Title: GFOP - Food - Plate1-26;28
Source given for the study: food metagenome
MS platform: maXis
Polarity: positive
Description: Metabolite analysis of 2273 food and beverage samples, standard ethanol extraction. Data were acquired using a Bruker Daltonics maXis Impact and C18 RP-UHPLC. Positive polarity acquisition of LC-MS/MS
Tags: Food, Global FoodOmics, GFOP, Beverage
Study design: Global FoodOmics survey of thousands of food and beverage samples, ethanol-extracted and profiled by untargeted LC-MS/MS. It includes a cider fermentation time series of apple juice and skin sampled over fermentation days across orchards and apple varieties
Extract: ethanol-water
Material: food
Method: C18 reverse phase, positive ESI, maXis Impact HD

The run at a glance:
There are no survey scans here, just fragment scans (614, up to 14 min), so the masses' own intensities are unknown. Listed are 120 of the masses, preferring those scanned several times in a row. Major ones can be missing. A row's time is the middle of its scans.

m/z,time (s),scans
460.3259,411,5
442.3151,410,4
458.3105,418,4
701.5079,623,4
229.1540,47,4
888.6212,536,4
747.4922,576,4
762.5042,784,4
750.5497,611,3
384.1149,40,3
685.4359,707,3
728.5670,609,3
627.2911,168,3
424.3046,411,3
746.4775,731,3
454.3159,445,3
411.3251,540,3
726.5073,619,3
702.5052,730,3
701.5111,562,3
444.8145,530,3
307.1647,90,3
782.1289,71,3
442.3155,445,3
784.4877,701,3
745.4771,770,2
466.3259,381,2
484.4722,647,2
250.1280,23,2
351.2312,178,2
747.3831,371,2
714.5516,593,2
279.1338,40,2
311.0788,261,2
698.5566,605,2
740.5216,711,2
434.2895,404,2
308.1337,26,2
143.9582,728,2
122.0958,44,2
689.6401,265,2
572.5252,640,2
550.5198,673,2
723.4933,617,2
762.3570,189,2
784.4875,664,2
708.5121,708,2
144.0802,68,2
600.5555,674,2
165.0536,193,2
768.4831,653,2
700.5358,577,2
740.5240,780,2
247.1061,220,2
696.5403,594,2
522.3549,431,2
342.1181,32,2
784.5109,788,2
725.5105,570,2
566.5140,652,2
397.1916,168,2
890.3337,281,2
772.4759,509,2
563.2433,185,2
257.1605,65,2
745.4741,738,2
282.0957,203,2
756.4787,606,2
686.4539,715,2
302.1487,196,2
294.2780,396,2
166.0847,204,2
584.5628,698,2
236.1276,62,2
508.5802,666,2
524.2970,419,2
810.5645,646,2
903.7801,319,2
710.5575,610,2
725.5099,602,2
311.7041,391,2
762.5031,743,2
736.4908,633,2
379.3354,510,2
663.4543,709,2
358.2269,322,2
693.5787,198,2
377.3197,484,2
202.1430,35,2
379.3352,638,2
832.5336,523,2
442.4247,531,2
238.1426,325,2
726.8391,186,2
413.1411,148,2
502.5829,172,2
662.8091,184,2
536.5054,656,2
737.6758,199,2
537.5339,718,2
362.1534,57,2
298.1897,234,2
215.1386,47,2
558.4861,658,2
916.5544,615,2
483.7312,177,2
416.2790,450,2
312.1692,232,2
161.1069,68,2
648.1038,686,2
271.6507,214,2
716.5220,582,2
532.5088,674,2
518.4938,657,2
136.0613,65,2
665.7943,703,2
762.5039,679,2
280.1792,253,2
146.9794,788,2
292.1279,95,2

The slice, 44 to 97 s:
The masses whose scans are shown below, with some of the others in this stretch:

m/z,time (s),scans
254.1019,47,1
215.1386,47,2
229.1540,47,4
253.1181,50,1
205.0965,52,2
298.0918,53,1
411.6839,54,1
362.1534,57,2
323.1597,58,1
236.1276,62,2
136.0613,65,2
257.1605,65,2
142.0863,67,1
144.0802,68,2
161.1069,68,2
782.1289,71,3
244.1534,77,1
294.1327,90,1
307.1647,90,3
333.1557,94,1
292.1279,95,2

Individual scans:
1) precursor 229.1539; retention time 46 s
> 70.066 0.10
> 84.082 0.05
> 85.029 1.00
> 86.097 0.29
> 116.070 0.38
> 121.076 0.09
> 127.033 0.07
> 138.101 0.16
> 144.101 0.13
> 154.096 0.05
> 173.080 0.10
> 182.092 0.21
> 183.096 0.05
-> Ion C11H21N2O3+, likely [M+H]+ of C11H20N2O3; structure open. Estimated probability 0.93. Class: Carboxylic acids and derivatives. This scan alone may not settle the call.
Peak assignments:
- 144.101: C7H14NO2+ (C4H7NO lost)
- 121.076: C7H9N2+
- 116.070: C5H10NO2+ (C6H11NO lost)
- 86.097: C5H12N+ (C6H9NO3 lost)
- 85.029: C4H5O2+ (C7H16N2O lost)
- 84.082: C5H10N+ (C6H11NO3 lost)
- 70.066: C4H8N+ (C7H13NO3 lost)

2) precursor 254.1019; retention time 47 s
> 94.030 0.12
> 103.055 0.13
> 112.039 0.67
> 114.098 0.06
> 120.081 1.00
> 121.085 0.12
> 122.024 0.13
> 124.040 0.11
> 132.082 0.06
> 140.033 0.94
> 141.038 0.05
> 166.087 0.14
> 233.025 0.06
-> Ion C12H16NO5+, likely [M+H]+ of C12H15NO5; structure open. Estimated probability 0.87.
Peak assignments:
- 166.087: C9H12NO2+ (C3H4O3 lost)
- 140.033: C6H6NO3+ (C6H10O2 lost)
- 124.040: C6H6NO2+ (C6H10O3 lost)
- 122.024: C6H4NO2+ (C6H12O3 lost)
- 120.081: C8H10N+ (C4H6O5 lost)
- 112.039: C5H6NO2+ (C7H10O3 lost)
- 103.055: C8H7+ (C4H9NO5 lost)
- 94.030: C5H4NO+ (C7H12O4 lost)

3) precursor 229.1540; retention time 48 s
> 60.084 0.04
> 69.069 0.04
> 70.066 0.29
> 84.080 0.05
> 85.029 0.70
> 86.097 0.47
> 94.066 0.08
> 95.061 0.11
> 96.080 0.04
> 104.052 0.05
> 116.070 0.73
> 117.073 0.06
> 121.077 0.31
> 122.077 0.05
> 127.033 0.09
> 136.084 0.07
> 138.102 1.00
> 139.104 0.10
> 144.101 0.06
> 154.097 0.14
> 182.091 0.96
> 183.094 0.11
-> Ion C11H21N2O3+, likely [M+H]+ of C11H20N2O3; structure open. Estimated probability 0.98. Class: Carboxylic acids and derivatives.
Peak assignments:
- 144.101: C7H14NO2+ (C4H7NO lost)
- 121.077: C7H9N2+
- 116.070: C5H10NO2+ (C6H11NO lost)
- 96.080: C6H10N+ (C5H11NO3 lost)
- 95.061: C5H7N2+ (C6H14O3 lost)
- 94.066: C6H8N+ (C5H13NO3 lost)
- 86.097: C5H12N+ (C6H9NO3 lost)
- 85.029: C4H5O2+ (C7H16N2O lost)
- 84.080: C5H10N+ (C6H11NO3 lost)
- 70.066: C4H8N+ (C7H13NO3 lost)
- 69.069: C5H9+ (C6H12N2O3 lost)

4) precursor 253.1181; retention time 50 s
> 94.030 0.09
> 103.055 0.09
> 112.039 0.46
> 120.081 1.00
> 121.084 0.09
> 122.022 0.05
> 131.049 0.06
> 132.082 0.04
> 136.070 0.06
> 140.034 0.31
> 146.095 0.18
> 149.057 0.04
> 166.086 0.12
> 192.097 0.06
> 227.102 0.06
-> Best ion formula, uncertain: C12H17N2O4+. This scan alone may not settle the call. Estimated probability 0.69.
Candidates for C12H16N2O4 [M+H]+, with the chance of each:
- Ser-phe, NC(CO)C(=O)NC(Cc1ccccc1)C(=O)O: 0.22
- not listed: 0.78
Peak assignments:
- 227.102: C10H15N2O4+ (C2H2 lost)
- 166.086: C9H12NO2+ (C3H5NO2 lost)
- 146.095: C10H12N+ (C2H5NO4 lost)
- 140.034: C6H6NO3+ (C6H11NO lost)
- 131.049: C9H7O+ (C3H10N2O3 lost)
- 122.022: C6H4NO2+ (C6H13NO2 lost)
- 120.081: C8H10N+ (C4H7NO4 lost)
- 112.039: C5H6NO2+ (C7H11NO2 lost)
- 103.055: C8H7+ (C4H10N2O4 lost)
- 94.030: C5H4NO+ (C7H13NO3 lost)

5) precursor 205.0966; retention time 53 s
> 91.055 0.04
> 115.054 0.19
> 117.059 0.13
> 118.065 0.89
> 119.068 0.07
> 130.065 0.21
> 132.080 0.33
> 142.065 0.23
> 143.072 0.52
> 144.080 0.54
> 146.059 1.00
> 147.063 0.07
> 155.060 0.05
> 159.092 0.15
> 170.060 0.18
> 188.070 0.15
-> C11H12N2O2, seen as [M+H]+. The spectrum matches Tryptophan, NC(Cc1c[nH]c2ccccc12)C(=O)O (MSI level 2). (Organoheterocyclic compounds / Indoles and derivatives).
Peak assignments:
- 188.070: C11H10NO2+ (NH3 lost)
- 170.060: C11H8NO+ (H2O + NH3 lost)
- 159.092: C10H11N2+ tryptophan immonium
- 146.059: C9H8NO+ (C2H5NO lost)
- 144.080: C10H10N+ (CH3NO2 lost)
- 142.065: C10H8N+ (CH5NO2 lost)
- 132.080: C9H10N+ (C2H3NO2 lost)
- 130.065: C9H8N+ indolylmethyl (quinolinium)
- 118.065: C8H8N+ (C3H5NO2 lost)
- 115.054: C9H7+ (C2H6N2O2 lost)
- 91.055: C7H7+ (C4H6N2O2 lost)

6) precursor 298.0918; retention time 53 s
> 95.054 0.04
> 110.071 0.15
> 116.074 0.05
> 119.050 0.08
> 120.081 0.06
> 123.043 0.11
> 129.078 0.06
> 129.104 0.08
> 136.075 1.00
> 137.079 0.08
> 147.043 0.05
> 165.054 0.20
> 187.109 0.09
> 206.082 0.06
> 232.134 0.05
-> Best ion formula, uncertain: C13H16NO7+. Estimated probability 0.66. Class: Carboxylic acids and derivatives.
Peak assignments:
- 206.082: C11H12NO3+ (C2H4O4 lost)
- 165.054: C9H9O3+ (C4H7NO4 lost)
- 147.043: C9H7O2+ (C4H9NO5 lost)
- 136.075: C8H10NO+ (C5H6O6 lost)
- 123.043: C7H7O2+ (C6H9NO5 lost)
- 120.081: C8H10N+ (C5H6O7 lost)
- 119.050: C8H7O+ (C5H9NO6 lost)

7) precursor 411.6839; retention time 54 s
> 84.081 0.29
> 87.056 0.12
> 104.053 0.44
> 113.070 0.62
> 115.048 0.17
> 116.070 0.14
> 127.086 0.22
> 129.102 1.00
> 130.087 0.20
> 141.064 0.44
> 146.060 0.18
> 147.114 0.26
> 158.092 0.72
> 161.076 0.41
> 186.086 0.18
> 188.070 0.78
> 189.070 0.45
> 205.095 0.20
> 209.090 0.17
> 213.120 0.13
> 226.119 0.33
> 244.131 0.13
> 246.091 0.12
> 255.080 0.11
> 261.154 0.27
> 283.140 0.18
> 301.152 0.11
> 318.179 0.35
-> Low-mass fragments fit 116.070 C5H10NO2+, 87.056 C3H7N2O+, 84.081 C5H10N+.

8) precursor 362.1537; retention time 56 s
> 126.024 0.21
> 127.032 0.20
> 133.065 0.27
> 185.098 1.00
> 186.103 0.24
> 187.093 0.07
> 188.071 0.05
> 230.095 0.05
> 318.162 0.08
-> Ranked ion formulas (unconfirmed): C18H24N3O3S+ 0.14.

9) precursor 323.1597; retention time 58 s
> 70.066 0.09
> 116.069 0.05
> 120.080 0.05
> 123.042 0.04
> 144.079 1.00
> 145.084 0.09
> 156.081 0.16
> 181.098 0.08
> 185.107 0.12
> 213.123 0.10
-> Best ion formula, uncertain: C16H23N2O5+. Estimated probability 0.57.
Peak assignments:
- 213.123: C10H17N2O3+ (C6H6O2 lost)
- 185.107: C12H13N2+ (C4H10O5 lost)
- 181.098: C9H13N2O2+ (C7H10O3 lost)
- 156.081: C11H10N+ (C5H13NO5 lost)
- 144.079: C10H10N+ (C6H13NO5 lost)
- 120.080: C8H10N+
- 116.069: C5H10NO2+
- 70.066: C4H8N+

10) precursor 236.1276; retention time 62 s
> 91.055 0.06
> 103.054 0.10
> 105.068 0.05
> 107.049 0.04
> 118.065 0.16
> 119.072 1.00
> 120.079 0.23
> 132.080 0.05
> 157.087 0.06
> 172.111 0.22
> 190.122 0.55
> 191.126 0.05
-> Ion C13H18NO3+, likely [M+H]+ of C13H17NO3; structure open. Estimated probability 0.94. Class: Carboxylic acids and derivatives.
Candidates for C13H17NO3 [M+H]+, with the chance of each:
- CC(=O)C(C)NC(Cc1ccccc1)C(=O)O (in silico): 0.19
- not listed: 0.81
Peak assignments:
- 190.122: C12H16NO+ (CH2O2 lost)
- 172.111: C12H14N+ (CH2O2 + H2O lost)
- 132.080: C9H10N+ (C4H8O3 lost)
- 120.079: C8H10N+ (C5H8O3 lost)
- 118.065: C8H8N+ (C5H10O3 lost)
- 107.049: C7H7O+ (C6H11NO2 lost)
- 105.068: C8H9+ (C5H9NO3 lost)
- 103.054: C8H7+ (C5H11NO3 lost)
- 91.055: C7H7+ (C6H11NO3 lost)

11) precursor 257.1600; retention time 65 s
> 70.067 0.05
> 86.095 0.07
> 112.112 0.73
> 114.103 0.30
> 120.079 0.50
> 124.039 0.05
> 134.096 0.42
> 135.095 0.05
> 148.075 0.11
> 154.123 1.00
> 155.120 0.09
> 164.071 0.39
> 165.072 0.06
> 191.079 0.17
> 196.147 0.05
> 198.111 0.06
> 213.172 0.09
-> Low-mass fragments fit 112.112 C7H14N+, 86.095 C5H12N+. Ranked ion formulas (unconfirmed): C11H21N4O3+ 0.48.

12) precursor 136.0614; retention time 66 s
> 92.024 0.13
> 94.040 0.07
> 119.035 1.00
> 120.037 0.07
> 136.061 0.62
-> [M+H]+ of Adenine (C5H5N5); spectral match. Nc1ncnc2[nH]cnc12. Belongs to Organoheterocyclic compounds / Imidazopyrimidines.
Peak assignments:
- 136.061: C5H6N5+ (precursor)
- 119.035: C5H3N4+ (NH3 lost)
- 94.040: C4H4N3+ (CH2N2 lost)
- 92.024: C4H2N3+ (CH4N2 lost)

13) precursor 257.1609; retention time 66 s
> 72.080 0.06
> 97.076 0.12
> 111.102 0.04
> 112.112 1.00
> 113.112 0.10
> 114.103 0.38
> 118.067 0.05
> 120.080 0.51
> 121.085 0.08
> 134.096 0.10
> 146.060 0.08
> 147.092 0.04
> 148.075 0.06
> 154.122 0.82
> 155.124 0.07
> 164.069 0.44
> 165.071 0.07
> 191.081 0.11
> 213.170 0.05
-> Low-mass fragments fit 134.096 C9H12N+, 120.080 C8H10N+, 112.112 C7H14N+, 97.076 C5H9N2+, 72.080 C4H10N+. Ranked ion formulas (unconfirmed): C11H21N4O3+ 0.15.

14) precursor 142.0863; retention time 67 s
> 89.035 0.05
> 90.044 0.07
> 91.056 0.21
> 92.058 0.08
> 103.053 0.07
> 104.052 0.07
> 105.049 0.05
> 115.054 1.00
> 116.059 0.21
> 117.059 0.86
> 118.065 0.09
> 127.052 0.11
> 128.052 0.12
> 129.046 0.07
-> Best ion formula, uncertain: C7H12NO2+. Much of the strong signal is not assigned to this ion.

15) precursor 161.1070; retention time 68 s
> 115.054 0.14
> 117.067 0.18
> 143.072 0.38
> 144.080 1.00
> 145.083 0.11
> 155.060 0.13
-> Likely Tryptamine, NCCc1c[nH]c2ccccc12 (C10H12N2, [M+H]+). Estimated probability 0.83. Class: Indoles and derivatives.
Candidates for C10H12N2 [M+H]+, with the chance of each:
- Tryptamine, NCCc1c[nH]c2ccccc12: 0.83
- not listed: 0.17
Peak assignments:
- 144.080: C10H10N+ (NH3 lost)
- 115.054: C9H7+ (CH6N2 lost)

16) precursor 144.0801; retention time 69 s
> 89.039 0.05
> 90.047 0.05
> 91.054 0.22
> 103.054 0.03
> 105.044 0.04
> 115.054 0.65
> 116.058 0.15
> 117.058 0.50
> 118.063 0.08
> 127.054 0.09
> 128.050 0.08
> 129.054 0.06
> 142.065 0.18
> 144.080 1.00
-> Appears at about the same time as scan 15, and together they fit one molecule, C10H12N2, as [M+H]+ there and [M+H-NH3]+ here. The ion is then C10H10N+.
Peak assignments:
- 144.080: C10H10N+ (precursor)
- 128.050: C9H6N+ (CH4 lost)
- 127.054: C10H7+ (NH3 lost)
- 115.054: C9H7+ (CH3N lost)
- 103.054: C8H7+ (C2H3N lost)
- 91.054: C7H7+ (C3H3N lost)
- 89.039: C7H5+ (C3H5N lost)

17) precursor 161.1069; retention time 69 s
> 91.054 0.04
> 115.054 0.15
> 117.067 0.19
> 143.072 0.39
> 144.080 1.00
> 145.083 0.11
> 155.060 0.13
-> Likely Tryptamine, NCCc1c[nH]c2ccccc12 (C10H12N2, [M+H]+). Estimated probability 0.83. Class: Indoles and derivatives.
Candidates for C10H12N2 [M+H]+, with the chance of each:
- Tryptamine, NCCc1c[nH]c2ccccc12: 0.83
- not listed: 0.17
Peak assignments:
- 144.080: C10H10N+ (NH3 lost)
- 115.054: C9H7+ (CH6N2 lost)
- 91.054: C7H7+ (C3H6N2 lost)

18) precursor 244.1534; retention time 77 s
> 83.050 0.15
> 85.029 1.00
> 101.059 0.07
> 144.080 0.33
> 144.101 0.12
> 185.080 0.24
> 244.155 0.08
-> Lipid CAR 5:1 (C12H22NO4, [M]+), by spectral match. Belongs to acylcarnitine.
Peak assignments:
- 244.155: C12H22NO4+ (precursor)
- 185.080: C9H13O4+ (C3H9N lost)
- 144.101: C7H14NO2+ (C5H8O2 lost)
- 101.059: C5H9O2+ (C7H13NO2 lost)
- 85.029: C4H5O2+ (C8H17NO2 lost)
- 83.050: C5H7O+ (C7H15NO3 lost)

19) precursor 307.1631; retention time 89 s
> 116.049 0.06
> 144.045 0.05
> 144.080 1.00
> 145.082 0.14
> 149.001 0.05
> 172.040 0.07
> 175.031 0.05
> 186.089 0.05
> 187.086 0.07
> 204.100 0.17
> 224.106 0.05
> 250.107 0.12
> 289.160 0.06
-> Ranked ion formulas (unconfirmed): C16H23N2O4+ 0.32.

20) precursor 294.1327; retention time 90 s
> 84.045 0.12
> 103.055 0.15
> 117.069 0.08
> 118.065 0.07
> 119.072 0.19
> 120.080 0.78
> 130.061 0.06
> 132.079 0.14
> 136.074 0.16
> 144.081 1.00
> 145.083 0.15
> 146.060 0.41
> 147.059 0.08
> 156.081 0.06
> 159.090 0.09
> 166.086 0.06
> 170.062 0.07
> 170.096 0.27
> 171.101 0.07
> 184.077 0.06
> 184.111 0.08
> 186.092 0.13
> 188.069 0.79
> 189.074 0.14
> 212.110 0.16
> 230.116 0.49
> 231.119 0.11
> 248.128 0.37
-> Ion C15H20NO5+, likely [M+H]+ of C15H19NO5; structure open. Estimated probability 0.91.
Peak assignments:
- 248.128: C14H18NO3+ (CH2O2 lost)
- 230.116: C14H16NO2+ (CH2O2 + H2O lost)
- 188.069: C11H10NO2+ (C4H10O3 lost)
- 186.092: C12H12NO+ (C3H8O4 lost)
- 184.111: C13H14N+ (C2H6O5 lost)
- 170.096: C12H12N+ (C3H8O5 lost)
- 166.086: C9H12NO2+ (C6H8O3 lost)
- 156.081: C11H10N+ (C4H10O5 lost)
- 146.060: C9H8NO+ (C6H12O4 lost)
- 144.081: C10H10N+ (C5H10O5 lost)
- 136.074: C8H10NO+ (C7H10O4 lost)
- 132.079: C9H10N+ (C6H10O5 lost)
- 120.080: C8H10N+ (C7H10O5 lost)
- 118.065: C8H8N+ (C7H12O5 lost)
- 117.069: C9H9+ (C6H11NO5 lost)
- 103.055: C8H7+ (C7H13NO5 lost)
- 84.045: C4H6NO+

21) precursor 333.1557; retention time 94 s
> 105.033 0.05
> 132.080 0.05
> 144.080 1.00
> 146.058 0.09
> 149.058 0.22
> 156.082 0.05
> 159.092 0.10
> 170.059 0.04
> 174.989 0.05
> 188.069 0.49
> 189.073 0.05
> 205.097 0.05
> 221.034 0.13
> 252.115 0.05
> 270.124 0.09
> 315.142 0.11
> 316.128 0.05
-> Tentatively Glutaminyl-tryptophan, NC(=O)CCC(N)C(=O)NC(Cc1c[nH]c2ccccc12)C(=O)O or a related isomer (C16H20N4O4, [M+H]+). Estimated probability 0.51. Class: Carboxylic acids and derivatives. This scan alone may not settle the call.
Peak assignments:
- 316.128: C16H18N3O4+ (NH3 lost)
- 315.142: C16H19N4O3+ (H2O lost)
- 270.124: C15H16N3O2+ (CH5NO2 lost)
- 205.097: C11H13N2O2+ (C5H8N2O2 lost)
- 188.069: C11H10NO2+ (C5H11N3O2 lost)
- 170.059: C11H8NO+ (C5H13N3O3 lost)
- 159.092: C10H11N2+ (C6H10N2O4 lost)
- 149.058: C9H9O2+ (C7H12N4O2 lost)
- 144.080: C10H10N+ (C6H11N3O4 lost)
- 132.080: C9H10N+
- 105.033: C7H5O+

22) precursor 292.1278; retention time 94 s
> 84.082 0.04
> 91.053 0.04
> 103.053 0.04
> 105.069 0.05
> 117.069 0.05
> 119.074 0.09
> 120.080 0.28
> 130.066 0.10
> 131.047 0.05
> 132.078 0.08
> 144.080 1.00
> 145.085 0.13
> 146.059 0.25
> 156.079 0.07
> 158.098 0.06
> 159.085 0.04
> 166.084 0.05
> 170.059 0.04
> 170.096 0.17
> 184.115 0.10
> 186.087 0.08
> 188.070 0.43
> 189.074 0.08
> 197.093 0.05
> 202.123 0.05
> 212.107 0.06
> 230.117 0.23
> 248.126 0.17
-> The ion is C14H18N3O4+. Estimated probability 0.92. Class: Carboxylic acids and derivatives. This scan alone may not settle the call.
Peak assignments:
- 202.123: C13H16NO+ (CH2N2O3 lost)
- 197.093: C9H13N2O3+ (C5H5NO lost)
- 188.070: C11H10NO2+ (C3H8N2O2 lost)
- 186.087: C7H12N3O3+ (C7H6O lost)
- 170.096: C12H12N+ (C2H6N2O4 lost)
- 170.059: C11H8NO+ (C3H10N2O3 lost)
- 166.084: C9H12NO2+ (C5H6N2O2 lost)
- 156.079: C11H10N+ (C3H8N2O4 lost)
- 146.059: C9H8NO+ (C5H10N2O3 lost)
- 144.080: C10H10N+ (C4H8N2O4 lost)
- 130.066: C9H8N+ (C5H10N2O4 lost)
- 120.080: C8H10N+ (C6H8N2O4 lost)
- 117.069: C9H9+ (C5H9N3O4 lost)
- 105.069: C8H9+ (C6H9N3O4 lost)
- 103.053: C8H7+ (C6H11N3O4 lost)
- 91.053: C7H7+

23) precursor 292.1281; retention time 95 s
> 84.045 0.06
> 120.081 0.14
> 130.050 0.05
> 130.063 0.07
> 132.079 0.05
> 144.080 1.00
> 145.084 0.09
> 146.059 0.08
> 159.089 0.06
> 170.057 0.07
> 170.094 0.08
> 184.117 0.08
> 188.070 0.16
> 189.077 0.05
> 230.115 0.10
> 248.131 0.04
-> Best ion formula, uncertain: C14H18N3O4+. Estimated probability 0.89. Class: Carboxylic acids and derivatives. This scan alone may not settle the call.
Peak assignments:
- 188.070: C11H10NO2+ (C3H8N2O2 lost)
- 170.094: C12H12N+ (C2H6N2O4 lost)
- 146.059: C9H8NO+ (C5H10N2O3 lost)
- 144.080: C10H10N+ (C4H8N2O4 lost)
- 132.079: C9H10N+ (C5H8N2O4 lost)
- 130.050: C5H8NO3+ (C9H10N2O lost)
- 120.081: C8H10N+ (C6H8N2O4 lost)
- 84.045: C4H6NO+

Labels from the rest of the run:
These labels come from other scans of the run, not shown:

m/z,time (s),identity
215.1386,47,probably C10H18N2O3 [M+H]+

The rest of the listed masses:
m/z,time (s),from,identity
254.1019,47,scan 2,probably C12H15NO5 [M+H]+
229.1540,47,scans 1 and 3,probably C11H20N2O3 [M+H]+
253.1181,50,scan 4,tentatively C12H17N2O4+
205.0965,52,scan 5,"putatively Tryptophan, C11H12N2O2 [M+H]+"
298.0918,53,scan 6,tentatively C13H16NO7+
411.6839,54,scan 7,not assigned
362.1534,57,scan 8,not assigned
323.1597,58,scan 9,tentatively C16H23N2O5+
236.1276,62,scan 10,probably C13H17NO3 [M+H]+
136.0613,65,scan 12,"putatively Adenine, C5H5N5 [M+H]+"
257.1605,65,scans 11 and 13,not assigned
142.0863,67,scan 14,tentatively C7H12NO2+ (the spectrum may be mixed)
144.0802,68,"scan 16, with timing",probably [M+H-NH3]+ of the molecule that gives 161.1069 (likely Tryptamine)
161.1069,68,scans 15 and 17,"likely Tryptamine, C10H12N2 [M+H]+"
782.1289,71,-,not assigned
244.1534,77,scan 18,"putatively CAR 5:1, C12H22NO4 [M]+"
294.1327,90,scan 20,probably C15H19NO5 [M+H]+
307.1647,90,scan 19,not assigned
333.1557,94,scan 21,"tentatively Glutaminyl-tryptophan or an isomer, C16H20N4O4 [M+H]+"
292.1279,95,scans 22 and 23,probably C14H18N3O4+

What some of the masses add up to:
- At 68 s, 2 masses probably come from one molecule, likely Tryptamine (C10H12N2): 161.1069 [M+H]+ and 144.0802 [M+H-NH3]+.